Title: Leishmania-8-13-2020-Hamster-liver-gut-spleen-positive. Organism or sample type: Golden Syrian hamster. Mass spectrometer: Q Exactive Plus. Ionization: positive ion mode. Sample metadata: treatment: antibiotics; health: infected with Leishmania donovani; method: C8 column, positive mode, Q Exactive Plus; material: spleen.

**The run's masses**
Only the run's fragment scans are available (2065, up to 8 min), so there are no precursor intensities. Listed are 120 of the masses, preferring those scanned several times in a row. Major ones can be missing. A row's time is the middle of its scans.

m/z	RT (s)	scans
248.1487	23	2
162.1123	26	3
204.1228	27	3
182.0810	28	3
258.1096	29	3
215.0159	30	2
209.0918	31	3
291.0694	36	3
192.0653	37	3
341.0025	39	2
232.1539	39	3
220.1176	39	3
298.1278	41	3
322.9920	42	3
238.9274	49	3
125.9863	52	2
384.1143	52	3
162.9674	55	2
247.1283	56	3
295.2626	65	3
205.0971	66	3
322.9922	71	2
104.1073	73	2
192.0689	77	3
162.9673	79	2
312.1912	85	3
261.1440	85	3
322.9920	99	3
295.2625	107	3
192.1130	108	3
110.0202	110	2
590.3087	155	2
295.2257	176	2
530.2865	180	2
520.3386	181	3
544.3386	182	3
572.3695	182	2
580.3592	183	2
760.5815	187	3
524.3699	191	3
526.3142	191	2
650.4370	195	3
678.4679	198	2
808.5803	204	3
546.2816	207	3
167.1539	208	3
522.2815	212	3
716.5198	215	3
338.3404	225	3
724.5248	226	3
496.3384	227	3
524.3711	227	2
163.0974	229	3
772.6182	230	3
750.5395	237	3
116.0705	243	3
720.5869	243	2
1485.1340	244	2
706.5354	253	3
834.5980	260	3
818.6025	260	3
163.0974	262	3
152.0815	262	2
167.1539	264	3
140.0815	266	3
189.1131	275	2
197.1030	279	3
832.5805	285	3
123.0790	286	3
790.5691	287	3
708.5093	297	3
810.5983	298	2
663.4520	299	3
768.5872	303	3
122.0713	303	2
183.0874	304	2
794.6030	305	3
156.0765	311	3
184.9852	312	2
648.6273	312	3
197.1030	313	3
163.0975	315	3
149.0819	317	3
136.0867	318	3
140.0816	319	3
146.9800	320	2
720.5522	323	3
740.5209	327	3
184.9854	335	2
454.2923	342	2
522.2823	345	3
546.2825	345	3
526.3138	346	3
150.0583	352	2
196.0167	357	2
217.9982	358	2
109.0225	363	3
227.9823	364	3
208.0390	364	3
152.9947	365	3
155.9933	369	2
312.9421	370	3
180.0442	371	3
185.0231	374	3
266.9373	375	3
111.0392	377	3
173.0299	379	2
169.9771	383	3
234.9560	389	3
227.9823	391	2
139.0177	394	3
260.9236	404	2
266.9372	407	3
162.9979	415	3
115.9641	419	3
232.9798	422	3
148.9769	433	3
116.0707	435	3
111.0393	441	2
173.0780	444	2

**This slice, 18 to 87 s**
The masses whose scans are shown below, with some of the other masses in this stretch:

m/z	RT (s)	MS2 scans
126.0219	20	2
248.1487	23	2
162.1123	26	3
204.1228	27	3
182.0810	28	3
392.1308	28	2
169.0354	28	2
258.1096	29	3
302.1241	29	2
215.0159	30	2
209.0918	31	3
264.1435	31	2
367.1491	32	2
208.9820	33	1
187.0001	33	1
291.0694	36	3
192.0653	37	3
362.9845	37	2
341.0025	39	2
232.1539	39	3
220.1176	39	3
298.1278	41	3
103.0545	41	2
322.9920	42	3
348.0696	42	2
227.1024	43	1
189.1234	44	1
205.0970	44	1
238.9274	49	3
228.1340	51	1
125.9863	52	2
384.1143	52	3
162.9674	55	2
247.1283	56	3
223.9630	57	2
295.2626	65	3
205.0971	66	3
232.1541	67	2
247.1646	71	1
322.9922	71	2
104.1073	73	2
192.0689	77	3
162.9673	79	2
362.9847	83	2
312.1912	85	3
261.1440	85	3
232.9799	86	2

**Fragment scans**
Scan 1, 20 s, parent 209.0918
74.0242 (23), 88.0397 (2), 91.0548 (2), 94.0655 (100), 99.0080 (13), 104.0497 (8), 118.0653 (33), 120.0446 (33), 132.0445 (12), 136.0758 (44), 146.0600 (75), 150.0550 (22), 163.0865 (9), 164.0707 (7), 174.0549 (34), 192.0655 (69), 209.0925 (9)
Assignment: Level 2: Kynurenine | C10H12N2O3 | [M+H]+ | Nc1ccccc1C(=O)CC(N)C(=O)O. Class: Organic oxygen compounds > Organooxygen compounds.
Annotated peaks: m/z 209.0925 precursor; m/z 192.0655 C10H10NO3+ loss of NH3; m/z 174.0549 C10H8NO2+ loss of H2O + NH3; m/z 164.0707 C9H10NO2+ loss of CH3NO; m/z 163.0865 C9H11N2O+ loss of CH2O2; m/z 150.0550 C8H8NO2+ loss of C2H5NO; m/z 146.0600 C9H8NO+ loss of CH5NO2; m/z 136.0758 C8H10NO+ from *CC(=O)c1ccccc1N; m/z 132.0445 C8H6NO+ loss of C2H7NO2; m/z 120.0446 C7H6NO+ from *C(=O)c1ccccc1N; m/z 118.0653 C8H8N+ loss of C2H5NO3; m/z 104.0497 C7H6N+; m/z 99.0080 C4H3O3+; m/z 94.0655 C6H8N+ from *c1ccccc1N; m/z 88.0397 C3H6NO2+; m/z 74.0242 C2H4NO2+

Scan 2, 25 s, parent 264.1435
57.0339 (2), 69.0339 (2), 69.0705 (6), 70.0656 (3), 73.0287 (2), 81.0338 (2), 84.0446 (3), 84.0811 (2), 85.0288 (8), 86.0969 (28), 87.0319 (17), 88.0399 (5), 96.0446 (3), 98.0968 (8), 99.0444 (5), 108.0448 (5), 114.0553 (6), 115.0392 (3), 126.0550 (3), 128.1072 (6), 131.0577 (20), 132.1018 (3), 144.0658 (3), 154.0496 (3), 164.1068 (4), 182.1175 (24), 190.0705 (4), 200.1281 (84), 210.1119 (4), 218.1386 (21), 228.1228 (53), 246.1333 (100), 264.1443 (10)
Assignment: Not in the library, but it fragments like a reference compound (CC(C)CC(NC(C=O)C(O)C(O)C(O)CO)C(=O)O) offset by -30.0106 = -CH2O. Formula C11H21NO6, [M+H]+. The scaffold is a hypothesis.
Annotated peaks: m/z 264.1443 precursor; m/z 246.1333 C11H20NO5+ loss of H2O; m/z 228.1228 C11H18NO4+ loss of 2 H2O; m/z 218.1386 C10H20NO4+ loss of CH2O2; m/z 210.1119 C11H16NO3+ loss of 3 H2O; m/z 200.1281 C10H18NO3+ loss of CH2O2 + H2O; m/z 190.0705 C7H12NO5+ loss of C4H10O; m/z 182.1175 C10H16NO2+; m/z 164.1068 C10H14NO+; m/z 144.0658 C6H10NO3+; m/z 132.1018 C6H14NO2+; m/z 128.1072 C7H14NO+; m/z 126.0550 C6H8NO2+; m/z 114.0553 C5H8NO2+; m/z 99.0444 C5H7O2+; m/z 98.0968 C6H12N+; m/z 88.0399 C3H6NO2+; m/z 86.0969 C5H12N+; m/z 85.0288 C4H5O2+; m/z 84.0446 C4H6NO+; m/z 69.0339 C4H5O+

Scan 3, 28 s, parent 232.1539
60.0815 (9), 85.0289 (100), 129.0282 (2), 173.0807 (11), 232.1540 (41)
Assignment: Lipid CAR 4:0 (C11H22NO4, [M]+), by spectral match. (acylcarnitine).
Annotated peaks: m/z 232.1540 precursor; m/z 173.0807 C8H13O4+ loss of C3H9N; m/z 85.0289 C4H5O2+; m/z 60.0815 C3H10N+

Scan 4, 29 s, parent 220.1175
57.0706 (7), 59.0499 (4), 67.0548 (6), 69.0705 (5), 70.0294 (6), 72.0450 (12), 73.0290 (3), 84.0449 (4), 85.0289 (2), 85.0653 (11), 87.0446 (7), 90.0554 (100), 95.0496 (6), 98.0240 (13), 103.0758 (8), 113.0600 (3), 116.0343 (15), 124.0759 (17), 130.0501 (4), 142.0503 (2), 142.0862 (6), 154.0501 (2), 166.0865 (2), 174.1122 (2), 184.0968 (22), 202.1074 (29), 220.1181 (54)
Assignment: [M+H]+ of pantothenic acid (C9H17NO5); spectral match. CC(C)(CO)C(O)C(=O)NCCC(=O)O. (Organic oxygen compounds / Organooxygen compounds).
Annotated peaks: m/z 220.1181 precursor; m/z 202.1074 C9H16NO4+ loss of H2O; m/z 184.0968 C9H14NO3+ loss of 2 H2O; m/z 174.1122 C8H16NO3+ loss of CH2O2; m/z 166.0865 C9H12NO2+ loss of 3 H2O; m/z 142.0862 C7H12NO2+ loss of C2H6O3; m/z 124.0759 C7H10NO+; m/z 116.0343 C4H6NO3+ from *C(=O)NCCC(=O)O; m/z 113.0600 C6H9O2+; m/z 103.0758 C5H11O2+ from *C(O)C(C)(C)CO; m/z 98.0240 C4H4NO2+; m/z 95.0496 C6H7O+; m/z 90.0554 C3H8NO2+; m/z 85.0653 C5H9O+; m/z 73.0290 C3H5O2+; m/z 72.0450 C3H6NO+; m/z 70.0294 C3H4NO+; m/z 69.0705 C5H9+; m/z 67.0548 C5H7+; m/z 59.0499 C3H7O+; m/z 57.0706 C4H9+

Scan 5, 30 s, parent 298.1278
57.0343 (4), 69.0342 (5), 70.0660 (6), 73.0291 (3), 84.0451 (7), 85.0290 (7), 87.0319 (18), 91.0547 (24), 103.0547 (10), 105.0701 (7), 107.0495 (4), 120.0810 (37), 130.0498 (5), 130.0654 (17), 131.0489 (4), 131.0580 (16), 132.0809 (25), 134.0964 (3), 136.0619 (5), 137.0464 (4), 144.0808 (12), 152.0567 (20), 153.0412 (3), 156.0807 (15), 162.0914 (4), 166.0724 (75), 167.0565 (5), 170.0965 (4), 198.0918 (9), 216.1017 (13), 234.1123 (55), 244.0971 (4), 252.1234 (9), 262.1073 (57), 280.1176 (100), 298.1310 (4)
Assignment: Likely formula C14H19NO6 ([M+H]+, ion C14H20NO6+). (p = 0.96). Likely class: Carboxylic acids and derivatives.
Structure candidates for C14H19NO6 [M+H]+, most likely first: O=C(O)C(Cc1ccccc1)NCC(=O)C(O)C(O)CO: 17%; O=C(O)C(Cc1ccccc1)NCC1(O)OCC(O)C1O: 14%; none of these: 69%
Annotated peaks: m/z 298.1310 precursor; m/z 280.1176 C14H18NO5+ loss of H2O; m/z 262.1073 C14H16NO4+ loss of 2 H2O; m/z 252.1234 C13H18NO4+ loss of CH2O2; m/z 234.1123 C13H16NO3+ loss of CH2O2 + H2O; m/z 216.1017 C13H14NO2+; m/z 198.0918 C13H12NO+; m/z 166.0724 C5H12NO5+; m/z 162.0914 C10H12NO+; m/z 156.0807 C11H10N+; m/z 152.0567 C4H10NO5+; m/z 144.0808 C10H10N+; m/z 132.0809 C9H10N+; m/z 131.0489 C9H7O+; m/z 130.0654 C9H8N+; m/z 130.0498 C5H8NO3+; m/z 120.0810 C8H10N+; m/z 105.0701 C8H9+; m/z 103.0547 C8H7+; m/z 91.0547 C7H7+; m/z 85.0290 C4H5O2+; m/z 84.0451 C4H6NO+; m/z 70.0660 C4H8N+; m/z 69.0342 C4H5O+; m/z 57.0343 C3H5O+

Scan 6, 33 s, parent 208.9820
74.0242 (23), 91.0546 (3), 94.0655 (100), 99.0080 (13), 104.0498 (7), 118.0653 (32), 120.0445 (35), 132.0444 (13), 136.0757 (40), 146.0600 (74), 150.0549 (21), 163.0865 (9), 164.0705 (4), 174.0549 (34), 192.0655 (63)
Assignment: Composition C3H7NaO7P+; not identified further. This ion alone may not settle the call. Much of the strong signal is not assigned to this ion.

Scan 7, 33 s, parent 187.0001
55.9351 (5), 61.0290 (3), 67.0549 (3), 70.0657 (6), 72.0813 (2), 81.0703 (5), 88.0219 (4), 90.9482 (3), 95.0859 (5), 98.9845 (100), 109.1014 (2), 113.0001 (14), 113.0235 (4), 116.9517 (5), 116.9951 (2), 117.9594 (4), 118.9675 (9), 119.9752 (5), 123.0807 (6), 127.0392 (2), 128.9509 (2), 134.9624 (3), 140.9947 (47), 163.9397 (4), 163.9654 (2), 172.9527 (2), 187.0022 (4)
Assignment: [M+H]+ of C3H7O7P; best candidate, uncertain: 3-phosphoglyceric acid, O=C(O)C(O)COP(=O)(O)O. (p = 0.56). Likely class: Organooxygen compounds.
Structure candidates for C3H7O7P [M+H]+, most likely first: 3-phosphoglyceric acid, O=C(O)C(O)COP(=O)(O)O: 56%; 2-phosphoglyceric acid, O=C(O)C(CO)OP(=O)(O)O: 15%; none of these: 29%
Annotated peaks: m/z 187.0022 precursor; m/z 140.9947 C2H6O5P+ loss of CH2O2; m/z 113.0001 CH6O4P+ loss of C2H2O3; m/z 98.9845 H4O4P+ loss of C3H4O3

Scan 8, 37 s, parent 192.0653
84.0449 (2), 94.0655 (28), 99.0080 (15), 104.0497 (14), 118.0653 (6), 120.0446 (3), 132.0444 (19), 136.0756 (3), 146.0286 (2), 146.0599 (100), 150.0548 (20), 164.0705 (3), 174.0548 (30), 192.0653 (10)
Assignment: Likely formula C10H9NO3 ([M+H]+, ion C10H10NO3+). (p = 0.88).
Annotated peaks: m/z 192.0653 precursor; m/z 174.0548 C10H8NO2+ loss of H2O; m/z 150.0548 C8H8NO2+ loss of C2H2O; m/z 146.0599 C9H8NO+ loss of CH2O2; m/z 132.0444 C8H6NO+ loss of C2H4O2; m/z 118.0653 C8H8N+ loss of C2H2O3; m/z 104.0497 C7H6N+ loss of C3H4O3; m/z 99.0080 C4H3O3+ loss of C6H7N; m/z 94.0655 C6H8N+ loss of C4H2O3

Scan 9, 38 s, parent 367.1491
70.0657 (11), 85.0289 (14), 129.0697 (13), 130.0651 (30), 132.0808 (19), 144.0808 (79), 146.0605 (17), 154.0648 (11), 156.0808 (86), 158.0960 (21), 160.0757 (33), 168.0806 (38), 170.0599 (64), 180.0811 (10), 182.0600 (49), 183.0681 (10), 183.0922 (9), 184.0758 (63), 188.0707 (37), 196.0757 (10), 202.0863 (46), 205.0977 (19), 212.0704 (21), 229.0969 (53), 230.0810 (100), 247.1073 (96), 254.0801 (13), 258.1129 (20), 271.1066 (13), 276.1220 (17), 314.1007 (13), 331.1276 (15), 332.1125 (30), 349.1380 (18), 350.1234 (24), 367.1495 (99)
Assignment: Formula C17H22N2O7, ion [M+H]+. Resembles 1-beta-D-Glucopyranosyl-L-tryptophan (NC(Cc1cn(C2OC(CO)C(O)C(O)C2O)c2ccccc12)C(=O)O) but not peak for peak; possibly an isomer. Belongs to Nucleosides, nucleotides, and analogues > Nucleoside and nucleotide analogues.
Annotated peaks: m/z 367.1495 precursor; m/z 332.1125 C17H18NO6+ loss of H2O + NH3; m/z 258.1129 C15H16NO3+; m/z 230.0810 C13H12NO3+; m/z 229.0969 C13H13N2O2+; m/z 202.0863 C12H12NO2+; m/z 196.0757 C13H10NO+; m/z 188.0707 C11H10NO2+; m/z 184.0758 C12H10NO+; m/z 183.0922 C12H11N2+; m/z 182.0600 C12H8NO+; m/z 180.0811 C13H10N+; m/z 170.0599 C11H8NO+; m/z 168.0806 C12H10N+; m/z 160.0757 C10H10NO+; m/z 158.0960 C11H12N+; m/z 156.0808 C11H10N+; m/z 146.0605 C9H8NO+; m/z 144.0808 C10H10N+; m/z 132.0808 C9H10N+; m/z 130.0651 C9H8N+; m/z 129.0697 C10H9+; m/z 85.0289 C4H5O2+

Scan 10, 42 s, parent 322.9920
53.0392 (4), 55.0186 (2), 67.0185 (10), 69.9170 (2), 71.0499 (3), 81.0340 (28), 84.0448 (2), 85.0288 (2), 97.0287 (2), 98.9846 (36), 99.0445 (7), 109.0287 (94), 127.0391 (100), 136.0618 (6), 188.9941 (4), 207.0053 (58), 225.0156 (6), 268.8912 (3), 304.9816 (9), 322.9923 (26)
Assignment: Composition C6H13O11P2+; not identified further. (p = 1.00). Likely class: Organooxygen compounds.
Annotated peaks: m/z 322.9923 precursor; m/z 304.9816 C6H11O10P2+ loss of H2O; m/z 225.0156 C6H10O7P+ loss of H3PO4; m/z 127.0391 C6H7O3+; m/z 109.0287 C6H5O2+; m/z 99.0445 C5H7O2+; m/z 98.9846 H4O4P+; m/z 81.0340 C5H5O+; m/z 67.0185 C4H3O+; m/z 53.0392 C4H5+

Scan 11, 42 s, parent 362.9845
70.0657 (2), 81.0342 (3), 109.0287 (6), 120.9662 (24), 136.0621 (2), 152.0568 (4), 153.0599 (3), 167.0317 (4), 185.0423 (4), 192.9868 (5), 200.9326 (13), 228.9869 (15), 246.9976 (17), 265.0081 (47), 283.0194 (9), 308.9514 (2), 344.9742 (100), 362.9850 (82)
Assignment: Likely formula C6H14O12P2 ([M+Na]+, ion C6H14NaO12P2+). (p = 0.99). Likely class: Organooxygen compounds.
Structure candidates for C6H14O12P2 [M+Na]+, most likely first: 1,6-di-O-phosphono-fructose, O=C(COP(=O)(O)O)C(O)C(O)C(O)COP(=O)(O)O: 48%; Fosfructose, O=P(O)(O)OCC1OC(O)(COP(=O)(O)O)C(O)C1O: 13%; O=C(COP(=O)(O)O)C(O)C(O)C(CO)OP(=O)(O)O: 5%; O=C(CO)C(OP(=O)(O)O)C(O)C(O)COP(=O)(O)O: 4%; none of these: 30%
Annotated peaks: m/z 362.9850 precursor; m/z 344.9742 C6H12NaO11P2+ loss of H2O; m/z 283.0194 C6H13NaO9P+ loss of HPO3; m/z 265.0081 C6H11NaO8P+ loss of H3PO4; m/z 228.9869 CH11O9P2+; m/z 200.9326 H4NaO7P2+; m/z 192.9868 C3H7NaO6P+; m/z 185.0423 C6H10NaO5+; m/z 109.0287 C6H5O2+

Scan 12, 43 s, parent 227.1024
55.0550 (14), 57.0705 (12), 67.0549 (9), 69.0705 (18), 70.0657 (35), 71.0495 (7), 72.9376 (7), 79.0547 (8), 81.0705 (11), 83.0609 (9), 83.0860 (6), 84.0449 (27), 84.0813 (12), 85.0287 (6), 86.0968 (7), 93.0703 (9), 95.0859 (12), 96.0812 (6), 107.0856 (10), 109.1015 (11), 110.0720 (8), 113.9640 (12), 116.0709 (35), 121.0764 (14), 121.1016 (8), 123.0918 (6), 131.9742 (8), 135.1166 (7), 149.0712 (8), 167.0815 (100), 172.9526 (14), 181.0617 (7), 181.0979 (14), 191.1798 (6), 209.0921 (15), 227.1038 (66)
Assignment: Composition C10H15N2O4+; not identified further. (p = 0.97).
Structure candidates, most likely first: Glu-Pro, NC(CCC(=O)O)C(=O)N1CCCC1C(=O)O as [M+H-H2O]+: 25%; O=C(O)CCC1C=NC(CCC(=O)O)C=N1 as [M+H]+: 11%; Cyclo(Pro-Glu), O=C(O)CCC1NC(=O)C2CCCN2C1=O as [M+H]+: 6%; PyroGlu-Pro, O=C1CCC(C(=O)N2CCCC2C(=O)O)N1 as [M+H]+: 5%; none of these: 53%
Annotated peaks: m/z 227.1038 precursor; m/z 209.0921 C10H13N2O3+ loss of H2O; m/z 181.0979 C9H13N2O2+ loss of CH2O2; m/z 181.0617 C8H9N2O3+ loss of C2H6O; m/z 167.0815 C8H11N2O2+ loss of C2H4O2; m/z 149.0712 C8H9N2O+ loss of C2H6O3; m/z 123.0918 C7H11N2+; m/z 121.1016 C9H13+; m/z 121.0764 C7H9N2+; m/z 116.0709 C5H10NO2+; m/z 109.1015 C8H13+; m/z 107.0856 C8H11+; m/z 96.0812 C6H10N+; m/z 95.0859 C7H11+; m/z 93.0703 C7H9+; m/z 86.0968 C5H12N+; m/z 85.0287 C4H5O2+; m/z 84.0813 C5H10N+; m/z 84.0449 C4H6NO+; m/z 83.0860 C6H11+; m/z 83.0609 C4H7N2+; m/z 81.0705 C6H9+; m/z 79.0547 C6H7+; m/z 71.0495 C4H7O+; m/z 70.0657 C4H8N+; m/z 69.0705 C5H9+; m/z 67.0549 C5H7+; m/z 57.0705 C4H9+; m/z 55.0550 C4H7+

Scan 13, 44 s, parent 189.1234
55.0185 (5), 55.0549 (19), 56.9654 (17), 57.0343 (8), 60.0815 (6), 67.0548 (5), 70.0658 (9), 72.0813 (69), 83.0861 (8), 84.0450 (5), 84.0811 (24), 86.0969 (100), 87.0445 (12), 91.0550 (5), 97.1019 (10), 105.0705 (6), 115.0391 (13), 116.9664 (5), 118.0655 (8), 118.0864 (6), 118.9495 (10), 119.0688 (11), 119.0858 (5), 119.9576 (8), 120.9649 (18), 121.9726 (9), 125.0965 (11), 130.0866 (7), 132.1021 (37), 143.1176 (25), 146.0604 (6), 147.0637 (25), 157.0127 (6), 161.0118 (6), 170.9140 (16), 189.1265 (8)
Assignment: Likely formula C8H16N2O3 ([M+H]+, ion C8H17N2O3+). (p = 0.90). Likely class: Carboxylic acids and derivatives.
Structure candidates for C8H16N2O3 [M+H]+, most likely first: Gly-Ile, CCC(C)C(NC(=O)CN)C(=O)O: 17%; Gly-Leu, CC(C)CC(NC(=O)CN)C(=O)O: 6%; none of these: 77%
Annotated peaks: m/z 143.1176 C7H15N2O+ loss of CH2O2; m/z 132.1021 C6H14NO2+ loss of C2H3NO; m/z 130.0866 C6H12NO2+ loss of C2H5NO; m/z 118.0864 C5H12NO2+ loss of C3H5NO; m/z 118.0655 C8H8N+; m/z 115.0391 C5H7O3+ loss of C3H10N2; m/z 97.1019 C7H13+ loss of CH4N2O3; m/z 91.0550 C7H7+; m/z 87.0445 C4H7O2+; m/z 86.0969 C5H12N+; m/z 84.0811 C5H10N+; m/z 84.0450 C4H6NO+; m/z 83.0861 C6H11+; m/z 72.0813 C4H10N+; m/z 70.0658 C4H8N+; m/z 67.0548 C5H7+; m/z 60.0815 C3H10N+; m/z 57.0343 C3H5O+; m/z 55.0549 C4H7+; m/z 55.0185 C3H3O+

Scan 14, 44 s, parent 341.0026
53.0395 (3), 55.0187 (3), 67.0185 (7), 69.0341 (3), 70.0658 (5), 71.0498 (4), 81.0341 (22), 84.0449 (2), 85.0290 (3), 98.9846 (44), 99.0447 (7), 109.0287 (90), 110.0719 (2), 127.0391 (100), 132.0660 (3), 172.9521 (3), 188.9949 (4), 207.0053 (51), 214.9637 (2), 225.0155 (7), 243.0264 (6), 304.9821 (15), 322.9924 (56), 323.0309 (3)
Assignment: Appears at about the same time as scan 11, and the two masses fit one molecule, C6H14O12P2, as [M+Na]+ there and [M+H]+ here. That would make the ion C6H15O12P2+.
Structure candidates for C6H14O12P2 [M+H]+, most likely first: 1,6-di-O-phosphono-fructose, O=C(COP(=O)(O)O)C(O)C(O)C(O)COP(=O)(O)O: 16%; Fosfructose, O=P(O)(O)OCC1OC(O)(COP(=O)(O)O)C(O)C1O: 14%; 1D-Myo-inositol 1,3-bisphosphate, O=P(O)(O)OC1C(O)C(O)C(O)C(OP(=O)(O)O)C1O: 9%; Glucose-1,6-diphosphate, O=P(O)(O)OCC1OC(OP(=O)(O)O)C(O)C(O)C1O: 7%; O=P(O)(O)OCC1OC(O)C(OP(=O)(O)O)C(O)C1O (in silico): 4%; none of these: 50%
Annotated peaks: m/z 322.9924 C6H13O11P2+ loss of H2O; m/z 304.9821 C6H11O10P2+ loss of 2 H2O; m/z 243.0264 C6H12O8P+ loss of H3PO4; m/z 127.0391 C6H7O3+; m/z 109.0287 C6H5O2+; m/z 99.0447 C5H7O2+; m/z 98.9846 H4O4P+; m/z 81.0341 C5H5O+; m/z 67.0185 C4H3O+

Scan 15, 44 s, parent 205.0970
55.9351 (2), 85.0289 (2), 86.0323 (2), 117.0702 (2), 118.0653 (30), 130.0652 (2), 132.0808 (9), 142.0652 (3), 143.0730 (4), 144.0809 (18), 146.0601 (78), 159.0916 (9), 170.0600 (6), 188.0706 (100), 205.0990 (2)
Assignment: [M+H]+ of Tryptophan (C11H12N2O2); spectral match. NC(Cc1c[nH]c2ccccc12)C(=O)O The isomer O=C(O)CNCc1c[nH]c2ccccc12 fits about as well. Class: Indoles and derivatives.
Annotated peaks: m/z 205.0990 precursor; m/z 188.0706 C11H10NO2+ loss of NH3; m/z 170.0600 C11H8NO+ loss of H2O + NH3; m/z 159.0916 C10H11N2+ loss of CH2O2; m/z 146.0601 C9H8NO+ loss of C2H5NO; m/z 144.0809 C10H10N+ loss of CH3NO2; m/z 142.0652 C10H8N+ loss of CH5NO2; m/z 132.0808 C9H10N+ loss of C2H3NO2; m/z 130.0652 C9H8N+ loss of C2H5NO2; m/z 118.0653 C8H8N+ loss of C3H5NO2; m/z 117.0702 C9H9+ loss of C2H4N2O2

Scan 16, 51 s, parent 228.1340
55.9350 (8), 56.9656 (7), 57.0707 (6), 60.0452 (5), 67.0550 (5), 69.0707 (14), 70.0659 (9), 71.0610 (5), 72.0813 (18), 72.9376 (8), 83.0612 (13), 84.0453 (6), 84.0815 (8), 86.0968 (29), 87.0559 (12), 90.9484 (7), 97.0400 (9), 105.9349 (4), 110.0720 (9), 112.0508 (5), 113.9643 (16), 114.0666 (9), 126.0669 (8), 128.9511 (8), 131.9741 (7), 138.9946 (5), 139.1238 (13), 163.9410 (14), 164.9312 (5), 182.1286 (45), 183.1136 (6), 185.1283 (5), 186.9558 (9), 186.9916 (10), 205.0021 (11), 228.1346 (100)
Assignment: Ion formula probably C10H18N3O3+. (p = 0.54).
Annotated peaks: m/z 228.1346 precursor; m/z 185.1283 C9H17N2O2+ loss of HNCO; m/z 183.1136 C9H15N2O2+ loss of CH3NO; m/z 182.1286 C9H16N3O+ loss of CH2O2; m/z 139.1238 C8H15N2+ loss of C2H3NO3; m/z 126.0669 C5H8N3O+; m/z 114.0666 C4H8N3O+; m/z 112.0508 C4H6N3O+; m/z 110.0720 C5H8N3+; m/z 97.0400 C4H5N2O+; m/z 87.0559 C3H7N2O+; m/z 86.0968 C5H12N+; m/z 84.0815 C5H10N+; m/z 84.0453 C4H6NO+; m/z 83.0612 C4H7N2+; m/z 72.0813 C4H10N+; m/z 71.0610 C3H7N2+; m/z 70.0659 C4H8N+; m/z 69.0707 C5H9+; m/z 67.0550 C5H7+; m/z 60.0452 C2H6NO+; m/z 57.0707 C4H9+

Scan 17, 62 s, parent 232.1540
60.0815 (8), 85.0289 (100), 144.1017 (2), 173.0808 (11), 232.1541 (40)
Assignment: Composition C11H22NO4+; not identified further. (p = 1.00). Likely class: Fatty Acyls.
Annotated peaks: m/z 232.1541 precursor; m/z 173.0808 C8H13O4+ loss of C3H9N; m/z 85.0289 C4H5O2+; m/z 60.0815 C3H10N+

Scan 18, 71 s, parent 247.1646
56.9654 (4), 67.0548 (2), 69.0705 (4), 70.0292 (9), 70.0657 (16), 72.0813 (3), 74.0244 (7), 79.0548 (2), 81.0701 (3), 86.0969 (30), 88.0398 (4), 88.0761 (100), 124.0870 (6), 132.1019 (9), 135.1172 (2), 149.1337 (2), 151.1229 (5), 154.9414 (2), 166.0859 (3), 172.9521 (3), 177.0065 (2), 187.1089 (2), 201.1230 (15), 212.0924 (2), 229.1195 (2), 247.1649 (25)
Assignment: Likely formula C11H22N2O4 ([M+H]+, ion C11H23N2O4+). (p = 0.99). Likely class: Carboxylic acids and derivatives.
Structure candidates for C11H22N2O4 [M+H]+, most likely first: CCC(C)C(NC(=O)C(N)C(C)CO)C(=O)O (in silico): 7%; CC(C)CC(NC(=O)C(N)C(C)CO)C(=O)O (in silico): 4%; none of these: 89%
Annotated peaks: m/z 247.1649 precursor; m/z 201.1230 C9H17N2O3+ loss of C2H6O; m/z 151.1229 C9H15N2+; m/z 132.1019 C6H14NO2+; m/z 88.0761 C4H10NO+; m/z 88.0398 C3H6NO2+; m/z 86.0969 C5H12N+; m/z 74.0244 C2H4NO2+; m/z 70.0657 C4H8N+; m/z 70.0292 C3H4NO+

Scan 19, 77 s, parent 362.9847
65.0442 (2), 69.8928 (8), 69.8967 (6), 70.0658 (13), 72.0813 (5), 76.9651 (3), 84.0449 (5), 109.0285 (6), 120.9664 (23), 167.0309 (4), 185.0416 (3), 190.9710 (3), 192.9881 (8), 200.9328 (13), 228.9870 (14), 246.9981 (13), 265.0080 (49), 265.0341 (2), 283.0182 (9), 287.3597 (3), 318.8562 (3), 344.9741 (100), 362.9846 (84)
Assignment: C6H14O12P2, seen as [M+Na]+. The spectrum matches Fosfructose, C1(O)C(COP(=O)(O)O)OC(O)(COP(=O)(O)O)C1O (MSI level 2). Ambiguous: Fructose 1,6-biphosphate (O=C(C(O)COP(=O)(O)O)C(O)C(O)COP(=O)(O)O) fits too. Compound class: Organic oxygen compounds > Organooxygen compounds.
Annotated peaks: m/z 362.9846 precursor; m/z 344.9741 C6H12NaO11P2+ loss of H2O; m/z 283.0182 C6H13NaO9P+ loss of HPO3; m/z 265.0080 C6H11NaO8P+ loss of H3PO4; m/z 228.9870 CH11O9P2+; m/z 200.9328 H4NaO7P2+; m/z 192.9881 C3H7NaO6P+; m/z 109.0285 C6H5O2+

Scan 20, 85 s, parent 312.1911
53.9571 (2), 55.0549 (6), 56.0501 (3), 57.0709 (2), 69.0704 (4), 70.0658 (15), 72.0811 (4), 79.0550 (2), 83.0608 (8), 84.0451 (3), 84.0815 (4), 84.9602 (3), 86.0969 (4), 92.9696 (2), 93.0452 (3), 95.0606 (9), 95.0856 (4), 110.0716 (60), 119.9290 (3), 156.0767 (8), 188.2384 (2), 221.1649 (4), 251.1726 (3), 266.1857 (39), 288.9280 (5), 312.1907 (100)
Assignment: Level 3: related to the [M+H]+ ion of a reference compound, CCCCCCCCC(=O)NC(Cc1c[nH]cn1)C(=O)O, with +O (+15.9949 Da). Likely C15H25N3O4, observed as [M+H]+. Treat the relationship as a lead only.
Annotated peaks: m/z 312.1907 precursor; m/z 266.1857 C14H24N3O2+ loss of CH2O2; m/z 156.0767 C6H10N3O2+; m/z 110.0716 C5H8N3+; m/z 95.0606 C5H7N2+; m/z 93.0452 C5H5N2+; m/z 86.0969 C5H12N+; m/z 84.0815 C5H10N+; m/z 84.0451 C4H6NO+; m/z 83.0608 C4H7N2+; m/z 72.0811 C4H10N+; m/z 70.0658 C4H8N+; m/z 56.0501 C3H6N+; m/z 55.0549 C4H7+

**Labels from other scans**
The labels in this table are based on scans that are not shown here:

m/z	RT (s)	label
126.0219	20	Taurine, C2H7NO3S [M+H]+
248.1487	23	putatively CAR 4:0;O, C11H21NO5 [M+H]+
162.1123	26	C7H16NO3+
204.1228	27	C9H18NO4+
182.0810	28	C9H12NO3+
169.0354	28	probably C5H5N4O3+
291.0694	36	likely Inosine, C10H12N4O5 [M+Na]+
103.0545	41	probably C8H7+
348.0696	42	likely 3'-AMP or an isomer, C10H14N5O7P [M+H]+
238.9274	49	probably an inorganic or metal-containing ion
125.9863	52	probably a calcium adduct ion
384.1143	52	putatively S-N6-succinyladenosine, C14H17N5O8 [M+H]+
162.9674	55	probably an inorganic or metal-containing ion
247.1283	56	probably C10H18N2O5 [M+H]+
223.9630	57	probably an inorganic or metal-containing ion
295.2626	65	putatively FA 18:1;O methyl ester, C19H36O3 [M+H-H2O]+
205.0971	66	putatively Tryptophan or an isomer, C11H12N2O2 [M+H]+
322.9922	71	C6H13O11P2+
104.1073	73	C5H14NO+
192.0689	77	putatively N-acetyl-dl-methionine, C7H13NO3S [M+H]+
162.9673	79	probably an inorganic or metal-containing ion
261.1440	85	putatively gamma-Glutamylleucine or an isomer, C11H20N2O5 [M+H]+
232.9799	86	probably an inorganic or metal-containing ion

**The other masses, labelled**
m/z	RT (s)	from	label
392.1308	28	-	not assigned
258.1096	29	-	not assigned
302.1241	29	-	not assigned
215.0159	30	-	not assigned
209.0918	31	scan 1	putatively Kynurenine, C10H12N2O3 [M+H]+
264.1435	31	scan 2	probably C11H21NO6 [M+H]+
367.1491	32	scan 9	tentatively 1-beta-D-Glucopyranosyl-L-tryptophan or an isomer, C17H22N2O7 [M+H]+
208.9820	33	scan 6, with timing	probably [M+Na]+ of the molecule that gives 187.0001 (tentatively 3-phosphoglyceric acid)
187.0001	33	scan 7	tentatively 3-phosphoglyceric acid, C3H7O7P [M+H]+
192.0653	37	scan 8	probably C10H9NO3 [M+H]+
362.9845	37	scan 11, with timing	probably [M+Na]+ of the molecule that gives 341.0025 (C6H14O12P2)
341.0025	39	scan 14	probably C6H14O12P2 [M+H]+
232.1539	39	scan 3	putatively CAR 4:0, C11H22NO4 [M]+
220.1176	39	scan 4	putatively pantothenic acid, C9H17NO5 [M+H]+
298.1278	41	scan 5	probably C14H19NO6 [M+H]+
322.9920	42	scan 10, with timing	probably [M+H-H2O]+ of the molecule that gives 341.0025 (C6H14O12P2)
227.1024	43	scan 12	C10H15N2O4+
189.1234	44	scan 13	probably C8H16N2O3 [M+H]+
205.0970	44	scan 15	putatively Tryptophan or an isomer, C11H12N2O2 [M+H]+
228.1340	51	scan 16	tentatively C10H18N3O3+
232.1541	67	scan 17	C11H22NO4+
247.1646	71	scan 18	probably C11H22N2O4 [M+H]+
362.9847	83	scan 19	putatively Fosfructose or an isomer, C6H14O12P2 [M+Na]+
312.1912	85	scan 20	probably C15H25N3O4 [M+H]+

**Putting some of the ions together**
- At 33 s, 2 masses probably come from one molecule, tentatively 3-phosphoglyceric acid (C3H7O7P): 187.0001 [M+H]+ and 208.9820 [M+Na]+.
- At 39 s, 3 masses probably come from one molecule, C6H14O12P2: 341.0025 [M+H]+, 362.9845 [M+Na]+ and 322.9920 [M+H-H2O]+.